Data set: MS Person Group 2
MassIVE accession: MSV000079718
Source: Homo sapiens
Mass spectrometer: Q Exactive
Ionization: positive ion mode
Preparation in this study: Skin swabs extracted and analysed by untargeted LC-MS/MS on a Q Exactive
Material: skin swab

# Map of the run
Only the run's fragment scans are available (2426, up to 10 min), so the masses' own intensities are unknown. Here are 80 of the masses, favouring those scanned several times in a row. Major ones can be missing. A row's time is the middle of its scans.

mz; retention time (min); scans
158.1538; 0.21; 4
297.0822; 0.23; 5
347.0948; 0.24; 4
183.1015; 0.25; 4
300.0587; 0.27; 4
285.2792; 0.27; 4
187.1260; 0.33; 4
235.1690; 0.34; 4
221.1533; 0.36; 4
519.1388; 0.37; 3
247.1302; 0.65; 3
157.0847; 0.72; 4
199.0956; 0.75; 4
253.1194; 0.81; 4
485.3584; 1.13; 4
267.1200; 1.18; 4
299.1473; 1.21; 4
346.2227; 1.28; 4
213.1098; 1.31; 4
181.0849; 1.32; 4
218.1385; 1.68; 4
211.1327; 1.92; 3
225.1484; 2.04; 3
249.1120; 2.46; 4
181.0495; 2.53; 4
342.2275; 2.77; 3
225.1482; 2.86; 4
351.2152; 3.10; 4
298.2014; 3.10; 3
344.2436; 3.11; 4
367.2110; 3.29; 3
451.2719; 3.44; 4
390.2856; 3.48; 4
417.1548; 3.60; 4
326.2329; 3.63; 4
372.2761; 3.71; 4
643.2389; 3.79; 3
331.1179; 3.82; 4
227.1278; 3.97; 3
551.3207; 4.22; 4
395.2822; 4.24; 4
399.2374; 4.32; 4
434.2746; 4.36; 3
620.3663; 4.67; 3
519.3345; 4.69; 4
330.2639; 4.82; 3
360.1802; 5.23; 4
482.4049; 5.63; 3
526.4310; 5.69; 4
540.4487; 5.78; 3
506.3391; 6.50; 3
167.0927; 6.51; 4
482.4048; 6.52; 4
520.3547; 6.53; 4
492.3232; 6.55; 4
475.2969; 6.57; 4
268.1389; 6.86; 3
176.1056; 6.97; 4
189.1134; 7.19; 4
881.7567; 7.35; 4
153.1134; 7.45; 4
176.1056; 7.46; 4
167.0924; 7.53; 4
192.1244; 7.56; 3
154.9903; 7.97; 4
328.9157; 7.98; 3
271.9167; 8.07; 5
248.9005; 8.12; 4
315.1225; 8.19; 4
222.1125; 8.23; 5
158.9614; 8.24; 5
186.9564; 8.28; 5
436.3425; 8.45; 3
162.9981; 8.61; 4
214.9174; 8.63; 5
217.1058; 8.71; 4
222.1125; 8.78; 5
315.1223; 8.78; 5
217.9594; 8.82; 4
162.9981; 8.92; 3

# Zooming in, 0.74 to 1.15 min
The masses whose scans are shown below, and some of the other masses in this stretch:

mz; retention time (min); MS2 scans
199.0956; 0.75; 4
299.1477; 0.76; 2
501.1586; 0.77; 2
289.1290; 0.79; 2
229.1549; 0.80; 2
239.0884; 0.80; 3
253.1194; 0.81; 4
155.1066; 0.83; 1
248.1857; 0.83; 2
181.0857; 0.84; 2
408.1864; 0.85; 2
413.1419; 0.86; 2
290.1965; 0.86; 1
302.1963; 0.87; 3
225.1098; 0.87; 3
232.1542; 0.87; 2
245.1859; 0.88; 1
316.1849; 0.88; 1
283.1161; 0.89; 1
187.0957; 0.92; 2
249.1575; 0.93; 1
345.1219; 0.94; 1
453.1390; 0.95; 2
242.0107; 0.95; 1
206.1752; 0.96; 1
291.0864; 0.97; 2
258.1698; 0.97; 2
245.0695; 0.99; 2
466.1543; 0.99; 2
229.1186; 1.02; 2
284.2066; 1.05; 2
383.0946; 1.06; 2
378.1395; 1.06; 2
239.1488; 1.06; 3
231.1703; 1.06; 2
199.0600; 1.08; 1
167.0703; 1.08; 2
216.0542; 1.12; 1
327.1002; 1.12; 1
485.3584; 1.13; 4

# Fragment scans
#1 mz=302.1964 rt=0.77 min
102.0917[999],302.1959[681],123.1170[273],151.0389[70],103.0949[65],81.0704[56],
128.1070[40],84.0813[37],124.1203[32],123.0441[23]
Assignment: Tentatively CC1(C)CC(OC(=O)CCC(=O)O)CC(C)(C)N1CCO (C15H27NO5, [M+H]+). Estimated probability 0.66.
Ranked candidates for C15H27NO5 [M+H]+:
  CC1(C)CC(OC(=O)CCC(=O)O)CC(C)(C)N1CCO: 0.66
  CC1(C)CC(O)CC(C)(C)N1CCOC(=O)CCC(=O)O: 0.05
  CCON1C(C)(C)CC(OC(=O)CCC(=O)O)CC1(C)C: 0.04
  CC(O)N1C(C)(C)CC(OC(=O)CCC(=O)O)CC1(C)C: 0.03
  something else: 0.22
Fragment ions:
  302.1959 C15H28NO5+ (precursor)
  151.0389 C8H7O3+
  123.1170 C9H15+ (C6H13NO5 lost)
  102.0917 C5H12NO+
  81.0704 C6H9+

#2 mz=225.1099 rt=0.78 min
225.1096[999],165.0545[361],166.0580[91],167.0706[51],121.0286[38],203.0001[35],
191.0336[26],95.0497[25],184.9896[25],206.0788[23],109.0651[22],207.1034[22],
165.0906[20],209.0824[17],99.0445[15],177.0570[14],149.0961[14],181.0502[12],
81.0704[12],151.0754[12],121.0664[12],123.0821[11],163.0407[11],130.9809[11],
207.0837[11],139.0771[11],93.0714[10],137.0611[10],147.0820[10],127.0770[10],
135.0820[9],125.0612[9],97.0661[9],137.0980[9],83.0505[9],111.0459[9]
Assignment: Small ions: 167.0706 C9H11O3+.

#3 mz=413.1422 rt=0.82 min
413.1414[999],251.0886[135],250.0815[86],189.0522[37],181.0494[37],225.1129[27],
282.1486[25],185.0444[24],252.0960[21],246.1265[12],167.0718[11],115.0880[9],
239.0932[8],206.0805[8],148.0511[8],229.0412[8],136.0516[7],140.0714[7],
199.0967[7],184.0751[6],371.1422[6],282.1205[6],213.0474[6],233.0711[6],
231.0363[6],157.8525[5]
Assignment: Tentatively COc1cc(CC(O)CO)cc(OC)c1OC1OC(CO)C(O)C(O)C1O or a related isomer (C17H26O10, [M+Na]+). Estimated probability 0.66.
Fragment ions:
  413.1414 C17H26NaO10+ (precursor)
  251.0886 C11H16NaO5+ (C6H10O5 lost)
  250.0815 C11H15NaO5+•
  225.1129 C12H17O4+ (C5H9NaO6 lost)
  199.0967 C10H15O4+
  189.0522 C9H10NaO3+
  185.0444 C8H9O5+
  181.0494 C9H9O4+

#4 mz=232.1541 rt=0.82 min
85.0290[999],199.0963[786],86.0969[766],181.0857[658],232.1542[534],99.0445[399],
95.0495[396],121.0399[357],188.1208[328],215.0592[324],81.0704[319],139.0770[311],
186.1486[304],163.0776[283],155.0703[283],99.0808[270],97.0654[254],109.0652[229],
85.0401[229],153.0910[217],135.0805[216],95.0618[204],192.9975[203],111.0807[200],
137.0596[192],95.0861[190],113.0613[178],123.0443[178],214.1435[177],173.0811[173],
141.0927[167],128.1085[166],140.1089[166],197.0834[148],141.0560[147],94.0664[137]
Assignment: The ion is C11H22NO4+.

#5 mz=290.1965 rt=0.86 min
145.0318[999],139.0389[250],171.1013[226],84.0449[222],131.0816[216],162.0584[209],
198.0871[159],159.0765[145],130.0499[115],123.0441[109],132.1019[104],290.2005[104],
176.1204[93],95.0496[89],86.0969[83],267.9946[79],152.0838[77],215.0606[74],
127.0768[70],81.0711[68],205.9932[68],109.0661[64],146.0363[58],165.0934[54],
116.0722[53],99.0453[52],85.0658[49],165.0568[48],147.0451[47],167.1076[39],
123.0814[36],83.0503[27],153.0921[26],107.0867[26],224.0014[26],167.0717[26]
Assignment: Small ions: 132.1019 C6H14NO2+, 130.0499 C5H8NO3+, 86.0969 C5H12N+, 84.0449 C4H6NO+. Often a marker: 84.0449 (glutamate or glutamine fragment); isomers are possible.

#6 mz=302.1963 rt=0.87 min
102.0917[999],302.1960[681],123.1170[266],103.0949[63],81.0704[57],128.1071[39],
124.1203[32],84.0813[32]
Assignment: Tentatively CC1(C)CC(OC(=O)CCC(=O)O)CC(C)(C)N1CCO (C15H27NO5, [M+H]+). Estimated probability 0.66.
Ranked candidates for C15H27NO5 [M+H]+:
  CC1(C)CC(OC(=O)CCC(=O)O)CC(C)(C)N1CCO: 0.66
  CC1(C)CC(O)CC(C)(C)N1CCOC(=O)CCC(=O)O: 0.05
  CCON1C(C)(C)CC(OC(=O)CCC(=O)O)CC1(C)C: 0.04
  CC(O)N1C(C)(C)CC(OC(=O)CCC(=O)O)CC1(C)C: 0.03
  something else: 0.22
Fragment ions:
  302.1960 C15H28NO5+ (precursor)
  123.1170 C9H15+ (C6H13NO5 lost)
  102.0917 C5H12NO+
  81.0704 C6H9+

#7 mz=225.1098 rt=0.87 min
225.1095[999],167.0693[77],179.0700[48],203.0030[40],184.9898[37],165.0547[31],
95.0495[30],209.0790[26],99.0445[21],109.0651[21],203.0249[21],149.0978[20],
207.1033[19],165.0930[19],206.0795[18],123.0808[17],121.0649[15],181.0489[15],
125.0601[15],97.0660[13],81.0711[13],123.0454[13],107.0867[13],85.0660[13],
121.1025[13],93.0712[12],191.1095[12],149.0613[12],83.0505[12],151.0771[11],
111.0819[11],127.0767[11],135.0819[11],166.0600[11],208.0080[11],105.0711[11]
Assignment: Best ion formula, uncertain: C10H18NaO4+. This scan alone may not settle the call.

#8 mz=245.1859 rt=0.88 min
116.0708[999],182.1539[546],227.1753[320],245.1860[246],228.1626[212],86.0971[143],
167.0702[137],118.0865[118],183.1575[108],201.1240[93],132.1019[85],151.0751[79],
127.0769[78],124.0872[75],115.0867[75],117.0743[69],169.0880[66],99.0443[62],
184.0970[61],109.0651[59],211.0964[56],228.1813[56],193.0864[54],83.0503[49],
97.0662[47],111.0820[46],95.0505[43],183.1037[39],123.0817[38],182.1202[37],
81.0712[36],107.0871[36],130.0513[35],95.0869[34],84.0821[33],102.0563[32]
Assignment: Likely formula C12H24N2O3 ([M+H]+, ion C12H25N2O3+). Estimated probability 0.77.
Fragment ions:
  245.1860 C12H25N2O3+ (precursor)
  227.1753 C12H23N2O2+ (H2O lost)
  201.1240 C9H17N2O3+ (C3H8 lost)
  182.1539 C11H20NO+ (CH5NO2 lost)
  132.1019 C6H14NO2+ (C6H11NO lost)
  118.0865 C5H12NO2+ (C7H13NO lost)
  116.0708 C5H10NO2+ (C7H15NO lost)
  115.0867 C5H11N2O+ (C7H14O2 lost)
  109.0651 C7H9O+
  99.0443 C5H7O2+ (C7H18N2O lost)
  86.0971 C5H12N+ (C7H13NO3 lost)

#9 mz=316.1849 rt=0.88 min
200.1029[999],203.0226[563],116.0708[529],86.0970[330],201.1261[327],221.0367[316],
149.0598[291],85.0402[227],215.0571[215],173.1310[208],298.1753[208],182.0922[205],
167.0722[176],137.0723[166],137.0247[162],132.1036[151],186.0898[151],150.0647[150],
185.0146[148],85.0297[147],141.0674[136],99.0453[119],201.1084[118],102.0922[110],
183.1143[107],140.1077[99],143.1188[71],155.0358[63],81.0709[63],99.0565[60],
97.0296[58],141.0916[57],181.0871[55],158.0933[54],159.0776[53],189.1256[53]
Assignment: Precursor loses H2O to 298.1753. Small ions: 116.0708 C5H10NO2+, 86.0970 C5H12N+, 85.0402 C3H5N2O+. Often a marker: 86.0970 (leucine or isoleucine immonium); isomers are possible.

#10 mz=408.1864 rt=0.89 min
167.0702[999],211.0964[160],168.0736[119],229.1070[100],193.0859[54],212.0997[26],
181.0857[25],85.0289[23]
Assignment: Comes out with scan 3, and the two masses fit one molecule, C17H26O10, as [M+Na]+ there and [M+NH4]+ here. Tentatively COc1cc(CC(O)CO)cc(OC)c1OC1OC(CO)C(O)C(O)C1O or a related isomer (C17H26O10, [M+NH4]+). Estimated probability 0.53.
Fragment ions:
  229.1070 C11H17O5+ (C6H13NO5 lost)
  211.0964 C11H15O4+ (C6H15NO6 lost)
  193.0859 C11H13O3+
  167.0702 C9H11O3+

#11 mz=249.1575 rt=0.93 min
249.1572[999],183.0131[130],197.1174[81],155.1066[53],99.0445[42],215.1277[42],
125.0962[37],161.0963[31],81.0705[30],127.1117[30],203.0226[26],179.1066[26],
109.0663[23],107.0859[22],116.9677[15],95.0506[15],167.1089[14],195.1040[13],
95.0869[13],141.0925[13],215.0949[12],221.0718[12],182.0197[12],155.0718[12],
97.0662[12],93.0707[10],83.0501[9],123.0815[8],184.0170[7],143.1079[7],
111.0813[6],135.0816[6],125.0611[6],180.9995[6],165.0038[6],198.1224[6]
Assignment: The ion is C12H22N2NaO2+. Another ion of the same compound would help confirm this. Estimated probability 0.91.
Fragment ions:
  249.1572 C12H22N2NaO2+ (precursor)
  179.1066 C11H15O2+
  161.0963 C11H13O+
  155.1066 C9H15O2+ (C3H7N2Na lost)
  127.1117 C8H15O+ (C4H7N2NaO lost)
  111.0813 C7H11O+ (C5H11N2NaO lost)
  107.0859 C8H11+ (C4H11N2NaO2 lost)
  99.0445 C5H7O2+ (C7H15N2Na lost)
  93.0707 C7H9+ (C5H13N2NaO2 lost)
  83.0501 C5H7O+ (C7H15N2NaO lost)
  81.0705 C6H9+ (C6H13N2NaO2 lost)

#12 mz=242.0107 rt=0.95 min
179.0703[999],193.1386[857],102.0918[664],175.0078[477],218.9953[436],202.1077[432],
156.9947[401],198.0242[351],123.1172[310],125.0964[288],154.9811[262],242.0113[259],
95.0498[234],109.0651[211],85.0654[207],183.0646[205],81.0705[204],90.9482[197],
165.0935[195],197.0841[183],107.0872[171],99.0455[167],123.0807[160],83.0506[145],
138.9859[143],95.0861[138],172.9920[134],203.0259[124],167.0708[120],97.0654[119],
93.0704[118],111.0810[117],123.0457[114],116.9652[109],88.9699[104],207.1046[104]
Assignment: Probably not a sample metabolite as such: iron adduct ion, FeC8H12NO4+. This scan alone may not settle the call. Estimated probability 0.72.

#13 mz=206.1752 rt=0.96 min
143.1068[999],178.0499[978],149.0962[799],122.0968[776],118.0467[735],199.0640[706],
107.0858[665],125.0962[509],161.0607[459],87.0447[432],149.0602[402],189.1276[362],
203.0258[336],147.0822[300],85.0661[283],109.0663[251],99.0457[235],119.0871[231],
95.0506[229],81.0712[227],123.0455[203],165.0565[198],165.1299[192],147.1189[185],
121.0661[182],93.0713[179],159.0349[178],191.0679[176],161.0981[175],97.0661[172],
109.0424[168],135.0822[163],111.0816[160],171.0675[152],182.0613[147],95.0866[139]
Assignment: Best ion formula, uncertain: C10H24NO3+. Some main peaks are unassigned, so the spectrum may be mixed.

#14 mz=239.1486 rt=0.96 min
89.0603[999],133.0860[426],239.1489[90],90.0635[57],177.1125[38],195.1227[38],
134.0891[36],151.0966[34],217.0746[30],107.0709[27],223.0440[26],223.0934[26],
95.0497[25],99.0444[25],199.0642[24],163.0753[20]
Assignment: Likely pentaethylene glycol, OCCOCCOCCOCCOCCO (C10H22O6, [M+H]+). Estimated probability 0.87.
Ranked candidates for C10H22O6 [M+H]+:
  pentaethylene glycol, OCCOCCOCCOCCOCCO: 0.87
  something else: 0.13
Fragment ions:
  239.1489 C10H23O6+ (precursor)
  133.0860 C6H13O3+ (*CCOCCOCCO)
  89.0603 C4H9O2+ (*CCOCCO)

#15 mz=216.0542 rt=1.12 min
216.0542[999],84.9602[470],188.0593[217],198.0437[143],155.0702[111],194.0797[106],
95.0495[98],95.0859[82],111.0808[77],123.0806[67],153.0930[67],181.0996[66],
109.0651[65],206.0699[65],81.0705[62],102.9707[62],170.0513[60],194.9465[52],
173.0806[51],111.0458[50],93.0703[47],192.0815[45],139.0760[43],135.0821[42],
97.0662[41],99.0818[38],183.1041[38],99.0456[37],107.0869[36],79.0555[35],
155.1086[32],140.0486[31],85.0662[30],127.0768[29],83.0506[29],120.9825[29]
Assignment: Precursor loses H2O to 198.0437, CO to 188.0593. Small ions: 155.0702 C8H11O3+, 139.0760 C8H11O2+, 111.0808 C7H11O+, 109.0651 C7H9O+, 95.0495 C6H7O+, 81.0705 C6H9+.

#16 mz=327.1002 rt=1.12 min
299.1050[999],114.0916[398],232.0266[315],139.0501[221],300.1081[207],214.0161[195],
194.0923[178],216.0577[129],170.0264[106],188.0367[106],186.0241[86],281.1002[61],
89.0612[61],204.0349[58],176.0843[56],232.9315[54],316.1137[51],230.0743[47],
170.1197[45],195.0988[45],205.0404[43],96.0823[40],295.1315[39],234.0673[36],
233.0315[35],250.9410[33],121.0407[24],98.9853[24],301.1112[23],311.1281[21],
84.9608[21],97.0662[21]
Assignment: Precursor loses CO to 299.1050. Small ions: 139.0501 C6H7N2O2+, 114.0916 C6H12NO+.

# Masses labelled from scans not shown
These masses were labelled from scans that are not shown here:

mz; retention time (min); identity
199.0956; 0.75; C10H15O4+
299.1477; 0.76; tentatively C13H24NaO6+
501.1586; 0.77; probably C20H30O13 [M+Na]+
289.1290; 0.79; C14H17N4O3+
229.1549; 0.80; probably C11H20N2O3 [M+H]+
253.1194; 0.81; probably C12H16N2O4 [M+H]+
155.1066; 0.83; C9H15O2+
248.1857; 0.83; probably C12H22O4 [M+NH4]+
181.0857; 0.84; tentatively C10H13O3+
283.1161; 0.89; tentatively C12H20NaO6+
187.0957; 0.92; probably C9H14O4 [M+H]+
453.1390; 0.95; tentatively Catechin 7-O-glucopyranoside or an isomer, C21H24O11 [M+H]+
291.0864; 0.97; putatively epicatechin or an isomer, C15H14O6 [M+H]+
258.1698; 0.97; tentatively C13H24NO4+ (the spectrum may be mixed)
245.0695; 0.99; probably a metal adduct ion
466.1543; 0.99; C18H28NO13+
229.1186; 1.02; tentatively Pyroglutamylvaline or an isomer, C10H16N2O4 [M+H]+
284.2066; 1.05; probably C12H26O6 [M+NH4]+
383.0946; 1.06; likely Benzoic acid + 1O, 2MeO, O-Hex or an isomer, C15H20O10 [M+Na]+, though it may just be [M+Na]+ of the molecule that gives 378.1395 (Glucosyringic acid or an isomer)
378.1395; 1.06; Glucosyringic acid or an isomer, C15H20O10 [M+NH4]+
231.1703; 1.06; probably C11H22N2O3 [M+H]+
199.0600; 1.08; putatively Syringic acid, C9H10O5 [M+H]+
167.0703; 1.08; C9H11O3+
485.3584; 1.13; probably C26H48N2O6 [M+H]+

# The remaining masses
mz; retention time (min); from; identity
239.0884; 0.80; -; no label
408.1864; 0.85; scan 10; tentatively COc1cc(CC(O)CO)cc(OC)c1OC1OC(CO)C(O)C(O)C1O or an isomer, C17H26O10 [M+NH4]+
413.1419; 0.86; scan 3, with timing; probably [M+Na]+ of the molecule that gives 408.1864 (tentatively COc1cc(CC(O)CO)cc(OC)c1OC1OC(CO)C(O)C(O)C1O or an isomer)
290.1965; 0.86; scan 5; no label
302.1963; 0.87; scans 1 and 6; tentatively CC1(C)CC(OC(=O)CCC(=O)O)CC(C)(C)N1CCO, C15H27NO5 [M+H]+, usually a lab contaminant
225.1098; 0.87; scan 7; tentatively C10H18NaO4+
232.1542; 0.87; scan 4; probably C11H22NO4+
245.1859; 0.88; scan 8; probably C12H24N2O3 [M+H]+
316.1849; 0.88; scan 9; no label
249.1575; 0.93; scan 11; probably C12H22N2NaO2+
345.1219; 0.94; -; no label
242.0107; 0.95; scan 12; probably an iron adduct ion
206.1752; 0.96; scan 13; tentatively C10H24NO3+ (the spectrum may be mixed)
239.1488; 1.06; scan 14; likely pentaethylene glycol, C10H22O6 [M+H]+, usually a lab contaminant
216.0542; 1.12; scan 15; no label
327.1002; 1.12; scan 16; no label

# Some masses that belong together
- At 0.85 min, 2 masses probably come from one molecule, tentatively COc1cc(CC(O)CO)cc(OC)c1OC1OC(CO)C(O)C(O)C1O or an isomer (C17H26O10): 408.1864 [M+NH4]+ and 413.1419 [M+Na]+.